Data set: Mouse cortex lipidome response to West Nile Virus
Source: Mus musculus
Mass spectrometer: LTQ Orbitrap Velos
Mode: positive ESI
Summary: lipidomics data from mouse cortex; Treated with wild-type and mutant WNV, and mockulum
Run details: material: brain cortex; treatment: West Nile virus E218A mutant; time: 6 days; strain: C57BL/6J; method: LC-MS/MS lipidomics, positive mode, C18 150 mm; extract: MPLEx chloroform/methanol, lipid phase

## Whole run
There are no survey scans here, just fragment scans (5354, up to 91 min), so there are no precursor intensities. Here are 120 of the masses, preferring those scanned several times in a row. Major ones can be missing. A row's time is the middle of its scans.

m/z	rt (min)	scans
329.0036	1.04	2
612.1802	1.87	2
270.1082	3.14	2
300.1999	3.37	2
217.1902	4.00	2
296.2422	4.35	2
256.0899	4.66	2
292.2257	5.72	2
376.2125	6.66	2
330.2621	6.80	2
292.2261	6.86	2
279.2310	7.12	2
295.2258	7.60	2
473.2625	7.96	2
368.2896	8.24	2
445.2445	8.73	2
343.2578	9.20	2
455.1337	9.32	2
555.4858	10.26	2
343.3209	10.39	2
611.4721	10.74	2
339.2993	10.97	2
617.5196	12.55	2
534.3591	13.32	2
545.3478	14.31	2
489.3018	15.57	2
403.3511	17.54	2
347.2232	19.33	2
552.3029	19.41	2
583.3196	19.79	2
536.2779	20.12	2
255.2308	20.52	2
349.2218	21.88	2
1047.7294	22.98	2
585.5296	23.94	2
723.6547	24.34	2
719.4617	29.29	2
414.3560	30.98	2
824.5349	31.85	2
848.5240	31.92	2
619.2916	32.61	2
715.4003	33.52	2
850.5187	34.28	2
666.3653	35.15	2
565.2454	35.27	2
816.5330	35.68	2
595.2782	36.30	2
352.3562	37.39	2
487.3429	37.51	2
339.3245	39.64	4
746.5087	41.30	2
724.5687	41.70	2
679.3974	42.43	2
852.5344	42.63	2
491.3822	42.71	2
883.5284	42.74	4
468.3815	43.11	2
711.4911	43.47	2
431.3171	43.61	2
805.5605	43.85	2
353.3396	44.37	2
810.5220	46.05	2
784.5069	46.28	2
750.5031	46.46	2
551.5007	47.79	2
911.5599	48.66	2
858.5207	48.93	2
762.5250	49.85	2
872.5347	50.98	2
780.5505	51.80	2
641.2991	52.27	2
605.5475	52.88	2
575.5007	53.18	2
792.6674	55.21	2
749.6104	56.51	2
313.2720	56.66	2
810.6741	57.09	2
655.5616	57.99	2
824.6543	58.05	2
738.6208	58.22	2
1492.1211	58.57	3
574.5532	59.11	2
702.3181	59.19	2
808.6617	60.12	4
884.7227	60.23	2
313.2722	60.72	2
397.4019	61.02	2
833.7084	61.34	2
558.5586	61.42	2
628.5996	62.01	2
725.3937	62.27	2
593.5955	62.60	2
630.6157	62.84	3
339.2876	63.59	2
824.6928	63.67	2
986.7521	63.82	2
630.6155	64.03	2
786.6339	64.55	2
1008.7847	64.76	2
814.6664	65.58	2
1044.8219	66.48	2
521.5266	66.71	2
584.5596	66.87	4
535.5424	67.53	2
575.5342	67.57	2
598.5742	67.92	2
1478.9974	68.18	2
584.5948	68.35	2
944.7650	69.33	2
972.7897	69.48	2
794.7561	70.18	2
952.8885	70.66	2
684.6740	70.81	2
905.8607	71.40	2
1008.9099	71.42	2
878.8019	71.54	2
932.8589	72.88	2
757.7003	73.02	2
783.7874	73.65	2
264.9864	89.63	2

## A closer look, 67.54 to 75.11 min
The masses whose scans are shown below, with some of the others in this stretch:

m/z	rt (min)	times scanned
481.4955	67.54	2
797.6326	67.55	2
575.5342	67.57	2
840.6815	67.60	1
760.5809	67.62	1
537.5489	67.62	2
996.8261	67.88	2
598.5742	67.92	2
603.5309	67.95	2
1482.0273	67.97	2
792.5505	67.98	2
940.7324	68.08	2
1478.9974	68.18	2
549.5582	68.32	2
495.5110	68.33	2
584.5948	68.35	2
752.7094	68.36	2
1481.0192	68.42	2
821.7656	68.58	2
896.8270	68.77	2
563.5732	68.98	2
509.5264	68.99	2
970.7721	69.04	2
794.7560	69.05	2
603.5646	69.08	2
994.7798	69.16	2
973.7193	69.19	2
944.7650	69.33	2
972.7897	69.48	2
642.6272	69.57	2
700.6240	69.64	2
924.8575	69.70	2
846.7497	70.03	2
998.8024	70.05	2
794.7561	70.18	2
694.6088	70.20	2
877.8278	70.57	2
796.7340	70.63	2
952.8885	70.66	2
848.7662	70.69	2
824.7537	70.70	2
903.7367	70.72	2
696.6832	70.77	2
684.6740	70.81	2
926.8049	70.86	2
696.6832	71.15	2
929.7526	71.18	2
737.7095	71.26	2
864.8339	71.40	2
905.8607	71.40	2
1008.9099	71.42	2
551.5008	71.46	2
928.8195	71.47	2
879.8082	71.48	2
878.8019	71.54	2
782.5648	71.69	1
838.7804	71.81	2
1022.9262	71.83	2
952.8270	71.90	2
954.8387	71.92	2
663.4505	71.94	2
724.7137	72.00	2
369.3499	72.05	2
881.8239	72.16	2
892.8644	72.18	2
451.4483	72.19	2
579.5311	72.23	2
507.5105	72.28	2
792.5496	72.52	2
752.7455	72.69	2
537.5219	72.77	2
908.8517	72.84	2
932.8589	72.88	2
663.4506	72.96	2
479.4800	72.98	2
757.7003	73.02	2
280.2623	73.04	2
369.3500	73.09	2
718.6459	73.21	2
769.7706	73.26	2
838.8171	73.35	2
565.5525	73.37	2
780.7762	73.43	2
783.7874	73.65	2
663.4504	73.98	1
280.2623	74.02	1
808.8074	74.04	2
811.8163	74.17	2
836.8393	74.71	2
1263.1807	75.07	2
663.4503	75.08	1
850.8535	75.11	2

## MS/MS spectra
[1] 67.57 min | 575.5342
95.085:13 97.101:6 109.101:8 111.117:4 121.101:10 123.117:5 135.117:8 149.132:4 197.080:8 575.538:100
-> Best ion formula, uncertain: C36H72NaO3+. This ion alone may not settle the call. (p = 0.78).
Fragment ions: 95.085 = C7H11+ | 97.101 = C7H13+ | 109.101 = C8H13+ | 111.117 = C8H15+ | 121.101 = C9H13+ | 123.117 = C9H15+ | 135.117 = C10H15+ | 149.132 = C11H17+ | 575.538 = C36H72NaO3+ (precursor)

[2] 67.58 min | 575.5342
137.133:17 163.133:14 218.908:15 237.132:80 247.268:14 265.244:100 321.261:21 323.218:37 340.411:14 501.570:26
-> Best ion formula, uncertain: C36H72NaO3+. This ion alone may not settle the call.

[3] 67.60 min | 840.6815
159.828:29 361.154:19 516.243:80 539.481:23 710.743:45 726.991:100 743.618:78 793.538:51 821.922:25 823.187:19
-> Best ion formula, uncertain: C49H95NO7P+. This scan alone may not settle the call.

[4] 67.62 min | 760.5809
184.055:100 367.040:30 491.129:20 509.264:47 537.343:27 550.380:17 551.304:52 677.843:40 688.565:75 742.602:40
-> Best ion formula, uncertain: C42H83NO8P+.

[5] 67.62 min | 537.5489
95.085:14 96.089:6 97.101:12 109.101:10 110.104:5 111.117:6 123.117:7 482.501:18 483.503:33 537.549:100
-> By mass alone: 123.117 C9H15+, 111.117 C8H15+, 109.101 C8H13+, 97.101 C7H13+, 95.085 C7H11+.

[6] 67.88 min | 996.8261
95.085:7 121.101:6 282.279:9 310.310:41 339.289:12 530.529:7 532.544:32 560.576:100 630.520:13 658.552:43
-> By mass alone: 121.101 C9H13+, 95.085 C7H11+.

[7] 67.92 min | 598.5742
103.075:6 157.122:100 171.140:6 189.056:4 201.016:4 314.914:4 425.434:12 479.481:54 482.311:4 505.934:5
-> Best ion formula, uncertain: C37H76NO4+. (p = 0.71).
Fragment ions: 103.075 = C5H11O2+ | 157.122 = C9H17O2+ | 425.434 = C28H57O2+ | 479.481 = C32H63O2+

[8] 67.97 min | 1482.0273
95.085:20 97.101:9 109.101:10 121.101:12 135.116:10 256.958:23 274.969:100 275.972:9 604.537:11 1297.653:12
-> Best ion formula, uncertain: C81H150NaO17P2+. (p = 0.74) Likely class: Glycerophospholipids. What was isolated is the M+2 isotope of that ion.

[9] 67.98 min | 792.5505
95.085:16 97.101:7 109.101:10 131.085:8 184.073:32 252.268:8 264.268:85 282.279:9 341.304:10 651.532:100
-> The ion is C45H79NO8P+. (p = 1.00). Likely class: Glycerophospholipids.
Fragment ions: 95.085 = C7H11+ | 97.101 = C7H13+ | 109.101 = C8H13+ | 131.085 = C10H11+ | 184.073 = C5H15NO4P+ | 252.268 = C17H34N+ | 264.268 = C18H34N+ | 282.279 = C18H36NO+ | 341.304 = C21H41O3+

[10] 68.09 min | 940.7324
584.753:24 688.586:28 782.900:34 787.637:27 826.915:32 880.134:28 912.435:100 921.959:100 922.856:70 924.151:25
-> Best ion formula, uncertain: C61H98NO6+. This scan alone may not settle the call.

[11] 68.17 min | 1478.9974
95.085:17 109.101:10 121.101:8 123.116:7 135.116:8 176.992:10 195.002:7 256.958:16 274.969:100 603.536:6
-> By mass alone: 135.116 C10H15+, 123.116 C9H15+, 121.101 C9H13+, 109.101 C8H13+, 95.085 C7H11+.

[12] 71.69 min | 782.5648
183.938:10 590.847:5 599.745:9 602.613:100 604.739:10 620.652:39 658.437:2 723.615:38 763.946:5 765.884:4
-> Best ion formula, uncertain: C44H81NO8P+. Much of the strong signal is not assigned to this ion.

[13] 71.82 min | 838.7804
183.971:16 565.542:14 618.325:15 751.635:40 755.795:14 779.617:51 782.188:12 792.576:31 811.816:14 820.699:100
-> Best ion formula, uncertain: C52H104NO6+.

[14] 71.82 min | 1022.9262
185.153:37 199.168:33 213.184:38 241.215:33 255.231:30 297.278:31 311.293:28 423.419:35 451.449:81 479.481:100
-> Best ion formula, uncertain: C63H124NO8+. This scan alone may not settle the call. (p = 0.72).
Fragment ions: 185.153 = C11H21O2+ | 199.168 = C12H23O2+ | 213.184 = C13H25O2+ | 241.215 = C15H29O2+ | 255.231 = C16H31O2+ | 297.278 = C19H37O2+ | 311.293 = C20H39O2+ | 423.419 = C28H55O2+ | 451.449 = C30H59O2+ | 479.481 = C32H63O2+

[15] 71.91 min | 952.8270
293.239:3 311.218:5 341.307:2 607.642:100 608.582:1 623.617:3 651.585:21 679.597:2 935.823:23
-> The ion is C61H110NO6+. This scan alone may not settle the call.

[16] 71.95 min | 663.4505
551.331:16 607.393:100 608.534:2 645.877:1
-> Best ion formula, uncertain: C42H64O4P+.

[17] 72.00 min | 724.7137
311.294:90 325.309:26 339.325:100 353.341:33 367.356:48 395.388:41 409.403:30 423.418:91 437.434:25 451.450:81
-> [M+NH4]+ of C46H90O4; a weak lead is 2-hexadecanoyloxytetradecyl hexadecanoate, CCCCCCCCCCCCCCCC(=O)OCC(CCCCCCCCCCCC)OC(=O)CCCCCCCCCCCCCCC or something close to it. (p = 0.51).
Fragment ions: 311.294 = C20H39O2+ | 325.309 = C21H41O2+ | 339.325 = C22H43O2+ | 353.341 = C23H45O2+ | 367.356 = C24H47O2+ | 395.388 = C26H51O2+ | 409.403 = C27H53O2+ | 423.418 = C28H55O2+ | 437.434 = C29H57O2+ | 451.450 = C30H59O2+

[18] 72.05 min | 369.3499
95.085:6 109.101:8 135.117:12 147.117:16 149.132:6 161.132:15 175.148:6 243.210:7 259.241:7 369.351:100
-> The ion is C27H45+. (p = 1.00). Likely class: Steroids and steroid derivatives.
Fragment ions: 95.085 = C7H11+ | 109.101 = C8H13+ | 135.117 = C10H15+ | 147.117 = C11H15+ | 149.132 = C11H17+ | 161.132 = C12H17+ | 175.148 = C13H19+ | 243.210 = C18H27+ | 259.241 = C19H31+ | 369.351 = C27H45+ (precursor)

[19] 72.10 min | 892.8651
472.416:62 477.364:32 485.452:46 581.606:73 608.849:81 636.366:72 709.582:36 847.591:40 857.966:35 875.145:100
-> Best ion formula, uncertain: C57H114NO5+.

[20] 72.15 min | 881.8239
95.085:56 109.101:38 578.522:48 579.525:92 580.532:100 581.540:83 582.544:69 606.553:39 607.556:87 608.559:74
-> By mass alone: 109.101 C8H13+, 95.085 C7H11+.

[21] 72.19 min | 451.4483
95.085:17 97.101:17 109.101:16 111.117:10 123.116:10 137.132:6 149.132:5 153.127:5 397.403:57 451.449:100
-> Candidate ion formulas, none certain: C30H59O2+ 0.89. Assuming C30H59O2+: assigned ions: 397.403 C26H53O2+, 153.127 C10H17O+, 149.132 C11H17+, 137.132 C10H17+, 123.116 C9H15+, 111.117 C8H15+, 109.101 C8H13+, 97.101 C7H13+, 95.085 C7H11+.

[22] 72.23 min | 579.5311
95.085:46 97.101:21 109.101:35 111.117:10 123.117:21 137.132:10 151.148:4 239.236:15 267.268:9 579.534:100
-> Best ion formula, uncertain: C37H71O4+.
Fragment ions: 95.085 = C7H11+ | 97.101 = C7H13+ | 109.101 = C8H13+ | 111.117 = C8H15+ | 123.117 = C9H15+ | 137.132 = C10H17+ | 151.148 = C11H19+ | 239.236 = C16H31O+ | 267.268 = C18H35O+ | 579.534 = C37H71O4+ (precursor)

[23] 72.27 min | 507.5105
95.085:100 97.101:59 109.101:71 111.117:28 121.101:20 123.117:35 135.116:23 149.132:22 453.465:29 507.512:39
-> Best ion formula, uncertain: C34H67O2+. (p = 0.78).
Fragment ions: 95.085 = C7H11+ | 97.101 = C7H13+ | 109.101 = C8H13+ | 111.117 = C8H15+ | 121.101 = C9H13+ | 123.117 = C9H15+ | 135.116 = C10H15+ | 149.132 = C11H17+ | 453.465 = C30H61O2+ (loss of C4H6) | 507.512 = C34H67O2+ (precursor)

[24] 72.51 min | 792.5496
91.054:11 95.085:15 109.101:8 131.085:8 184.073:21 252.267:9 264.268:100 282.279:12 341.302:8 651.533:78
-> The ion is C45H79NO8P+. (p = 1.00). Likely class: Glycerophospholipids.
Fragment ions: 91.054 = C7H7+ | 95.085 = C7H11+ | 109.101 = C8H13+ | 131.085 = C10H11+ | 184.073 = C5H15NO4P+ | 252.267 = C17H34N+ | 264.268 = C18H34N+ | 282.279 = C18H36NO+ | 651.533 = C43H71O4+

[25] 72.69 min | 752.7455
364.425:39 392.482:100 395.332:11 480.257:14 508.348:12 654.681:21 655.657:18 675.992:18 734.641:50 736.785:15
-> Best ion formula, uncertain: C48H98NO4+. This scan alone may not settle the call.

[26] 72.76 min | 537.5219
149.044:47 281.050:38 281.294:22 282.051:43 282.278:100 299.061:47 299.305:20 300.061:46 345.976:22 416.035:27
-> No confident match or formula.

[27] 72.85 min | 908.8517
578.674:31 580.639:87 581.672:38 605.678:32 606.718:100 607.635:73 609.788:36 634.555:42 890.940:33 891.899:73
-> Best ion formula, uncertain: C57H112NO6+. What was isolated is the M+2 isotope of that ion.

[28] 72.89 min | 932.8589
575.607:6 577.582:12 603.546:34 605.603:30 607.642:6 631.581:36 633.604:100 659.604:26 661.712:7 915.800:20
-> The ion is C59H114NO6+.

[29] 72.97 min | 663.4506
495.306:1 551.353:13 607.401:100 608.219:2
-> The ion is C42H64O4P+. This scan alone may not settle the call.

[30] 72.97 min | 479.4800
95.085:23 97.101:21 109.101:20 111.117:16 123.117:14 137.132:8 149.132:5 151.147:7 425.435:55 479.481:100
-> Best ion formula, uncertain: C32H63O2+. (p = 0.58).
Fragment ions: 95.085 = C7H11+ | 97.101 = C7H13+ | 109.101 = C8H13+ | 111.117 = C8H15+ | 123.117 = C9H15+ | 137.132 = C10H17+ | 149.132 = C11H17+ | 151.147 = C11H19+ | 425.435 = C28H57O2+ (loss of C4H6) | 479.481 = C32H63O2+ (precursor)

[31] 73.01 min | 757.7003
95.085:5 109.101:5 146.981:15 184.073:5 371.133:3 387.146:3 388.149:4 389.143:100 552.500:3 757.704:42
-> Best ion formula, uncertain: C48H94NaO4+. This ion alone may not settle the call. Much of the strong signal is not assigned to this ion.

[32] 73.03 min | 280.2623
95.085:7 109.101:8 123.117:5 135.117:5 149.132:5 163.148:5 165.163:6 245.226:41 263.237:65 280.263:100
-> The ion is C18H34NO+. (p = 1.00). Likely class: Fatty Acyls.
Fragment ions: 95.085 = C7H11+ | 109.101 = C8H13+ | 123.117 = C9H15+ | 135.117 = C10H15+ | 149.132 = C11H17+ | 163.148 = C12H19+ | 165.163 = C12H21+ | 245.226 = C18H29+ (loss of H2O + NH3) | 263.237 = C18H31O+ (loss of NH3) | 280.263 = C18H34NO+ (precursor)

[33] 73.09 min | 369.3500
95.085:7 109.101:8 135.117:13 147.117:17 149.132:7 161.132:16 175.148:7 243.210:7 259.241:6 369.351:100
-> The ion is C27H45+. (p = 1.00). Likely class: Steroids and steroid derivatives.
Fragment ions: 95.085 = C7H11+ | 109.101 = C8H13+ | 135.117 = C10H15+ | 147.117 = C11H15+ | 149.132 = C11H17+ | 161.132 = C12H17+ | 175.148 = C13H19+ | 243.210 = C18H27+ | 259.241 = C19H31+ | 369.351 = C27H45+ (precursor)

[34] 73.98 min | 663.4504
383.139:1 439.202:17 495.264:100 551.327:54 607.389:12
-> [M+H]+, C42H63O4P, CC(C)(C)c1ccc(OP(=O)(Oc2ccc(C(C)(C)C)cc2C(C)(C)C)Oc2ccc(C(C)(C)C)cc2C(C)(C)C)c(C(C)(C)C)c1, Tris(2,4-di-tert-butylphenyl)phosphate [level 2]. Class: Organic acids and derivatives > Organic phosphoric acids and derivatives.
Fragment ions: 383.139 = C22H24O4P+ | 439.202 = C26H32O4P+ | 495.264 = C30H40O4P+ | 551.327 = C34H48O4P+ | 607.389 = C38H56O4P+ (loss of C4H8)

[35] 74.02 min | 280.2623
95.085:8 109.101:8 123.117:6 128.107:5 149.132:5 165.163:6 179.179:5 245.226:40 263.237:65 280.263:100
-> The ion is C18H34NO+. (p = 1.00). Likely class: Fatty Acyls.
Fragment ions: 95.085 = C7H11+ | 109.101 = C8H13+ | 123.117 = C9H15+ | 128.107 = C7H14NO+ | 149.132 = C11H17+ | 165.163 = C12H21+ | 179.179 = C13H23+ | 245.226 = C18H29+ (loss of H2O + NH3) | 263.237 = C18H31O+ (loss of NH3) | 280.263 = C18H34NO+ (precursor)

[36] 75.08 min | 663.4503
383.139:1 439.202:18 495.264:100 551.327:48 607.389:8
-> Neutral formula C42H63O4P ([M+H]+); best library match Tris(2,4-di-tert-butylphenyl)phosphate, SMILES c1cc(OP(=O)(Oc2ccc(C(C)(C)C)cc2C(C)(C)C)Oc2ccc(C(C)(C)C)cc2C(C)(C)C)c(C(C)(C)C)cc1C(C)(C)C. Stereochemistry is not determined. Belongs to Organic phosphoric acids and derivatives.
Fragment ions: 383.139 = C22H24O4P+ | 439.202 = C26H32O4P+ | 495.264 = C30H40O4P+ | 551.327 = C34H48O4P+ | 607.389 = C38H56O4P+ (loss of C4H8)

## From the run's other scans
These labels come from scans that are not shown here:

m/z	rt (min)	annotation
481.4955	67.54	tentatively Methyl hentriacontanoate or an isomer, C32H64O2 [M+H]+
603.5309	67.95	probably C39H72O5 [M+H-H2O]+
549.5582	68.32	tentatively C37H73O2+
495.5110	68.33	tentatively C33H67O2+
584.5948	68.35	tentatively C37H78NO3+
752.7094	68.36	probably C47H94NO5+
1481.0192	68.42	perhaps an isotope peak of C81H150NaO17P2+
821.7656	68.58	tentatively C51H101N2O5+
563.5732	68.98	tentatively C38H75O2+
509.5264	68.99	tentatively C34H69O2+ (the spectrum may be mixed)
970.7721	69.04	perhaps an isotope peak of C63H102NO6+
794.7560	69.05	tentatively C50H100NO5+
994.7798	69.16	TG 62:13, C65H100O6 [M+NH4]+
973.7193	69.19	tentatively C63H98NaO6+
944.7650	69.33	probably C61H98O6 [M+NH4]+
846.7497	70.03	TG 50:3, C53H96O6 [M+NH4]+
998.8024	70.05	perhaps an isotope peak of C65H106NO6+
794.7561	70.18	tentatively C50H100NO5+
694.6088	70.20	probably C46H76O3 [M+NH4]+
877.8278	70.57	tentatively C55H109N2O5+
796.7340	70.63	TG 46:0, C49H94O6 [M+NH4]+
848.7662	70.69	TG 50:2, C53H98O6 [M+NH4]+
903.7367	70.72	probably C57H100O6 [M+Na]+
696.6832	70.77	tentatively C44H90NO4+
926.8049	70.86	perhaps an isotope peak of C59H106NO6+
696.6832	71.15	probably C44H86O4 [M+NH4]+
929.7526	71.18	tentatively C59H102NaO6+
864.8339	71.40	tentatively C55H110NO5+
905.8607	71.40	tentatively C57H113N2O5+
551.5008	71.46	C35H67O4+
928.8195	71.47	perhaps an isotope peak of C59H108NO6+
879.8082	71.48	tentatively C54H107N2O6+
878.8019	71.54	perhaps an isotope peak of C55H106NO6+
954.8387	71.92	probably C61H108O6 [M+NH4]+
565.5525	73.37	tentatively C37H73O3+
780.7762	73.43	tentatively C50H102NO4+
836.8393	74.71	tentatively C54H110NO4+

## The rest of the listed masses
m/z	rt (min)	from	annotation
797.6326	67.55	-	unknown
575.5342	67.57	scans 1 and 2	tentatively C36H72NaO3+
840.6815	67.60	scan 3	tentatively C49H95NO7P+
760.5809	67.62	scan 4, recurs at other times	tentatively C42H83NO8P+ (perhaps background, or a peak's tail)
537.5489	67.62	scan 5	unknown
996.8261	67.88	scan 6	unknown
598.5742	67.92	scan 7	tentatively C37H76NO4+
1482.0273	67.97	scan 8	perhaps an isotope peak of C81H150NaO17P2+
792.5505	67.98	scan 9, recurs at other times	C45H79NO8P+ (perhaps background, or a peak's tail)
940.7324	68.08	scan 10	tentatively C61H98NO6+
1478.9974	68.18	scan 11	unknown
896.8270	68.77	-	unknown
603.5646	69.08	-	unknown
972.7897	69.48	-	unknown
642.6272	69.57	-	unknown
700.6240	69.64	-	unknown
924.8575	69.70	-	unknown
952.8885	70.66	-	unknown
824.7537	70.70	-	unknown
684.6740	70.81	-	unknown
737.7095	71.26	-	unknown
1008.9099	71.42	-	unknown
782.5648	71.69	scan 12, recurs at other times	tentatively C44H81NO8P+ (the spectrum may be mixed) (perhaps background, or a peak's tail)
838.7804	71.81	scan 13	tentatively C52H104NO6+
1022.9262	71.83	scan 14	tentatively C63H124NO8+
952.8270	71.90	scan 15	probably C61H110NO6+
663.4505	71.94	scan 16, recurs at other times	tentatively C42H64O4P+ (perhaps background, or a peak's tail)
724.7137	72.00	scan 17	tentatively 2-hexadecanoyloxytetradecyl hexadecanoate or an isomer, C46H90O4 [M+NH4]+
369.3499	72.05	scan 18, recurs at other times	C27H45+ (perhaps background, or a peak's tail)
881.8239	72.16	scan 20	unknown
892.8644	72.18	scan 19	tentatively C57H114NO5+
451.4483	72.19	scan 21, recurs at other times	unknown (perhaps background, or a peak's tail)
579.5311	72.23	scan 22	tentatively C37H71O4+
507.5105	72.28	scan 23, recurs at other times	tentatively C34H67O2+ (perhaps background, or a peak's tail)
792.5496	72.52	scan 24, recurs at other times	C45H79NO8P+ (perhaps background, or a peak's tail)
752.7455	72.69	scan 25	tentatively C48H98NO4+
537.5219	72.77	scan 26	unknown
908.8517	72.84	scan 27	perhaps an isotope peak of C57H112NO6+
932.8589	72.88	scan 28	probably C59H114NO6+
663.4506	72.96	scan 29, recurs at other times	probably C42H64O4P+ (perhaps background, or a peak's tail)
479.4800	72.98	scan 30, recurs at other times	tentatively C32H63O2+ (perhaps background, or a peak's tail)
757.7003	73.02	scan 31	tentatively C48H94NaO4+ (the spectrum may be mixed)
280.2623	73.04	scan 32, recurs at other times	C18H34NO+ (perhaps background, or a peak's tail)
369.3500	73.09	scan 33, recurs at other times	C27H45+ (perhaps background, or a peak's tail)
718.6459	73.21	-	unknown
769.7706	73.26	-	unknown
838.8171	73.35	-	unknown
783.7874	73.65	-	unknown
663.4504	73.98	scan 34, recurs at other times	putatively Tris(2,4-di-tert-butylphenyl)phosphate, C42H63O4P [M+H]+, usually a lab contaminant (perhaps background, or a peak's tail)
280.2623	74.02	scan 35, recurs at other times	C18H34NO+ (perhaps background, or a peak's tail)
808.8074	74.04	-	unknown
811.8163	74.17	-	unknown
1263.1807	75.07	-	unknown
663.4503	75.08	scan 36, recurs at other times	putatively Tris(2,4-di-tert-butylphenyl)phosphate, C42H63O4P [M+H]+, usually a lab contaminant (perhaps background, or a peak's tail)
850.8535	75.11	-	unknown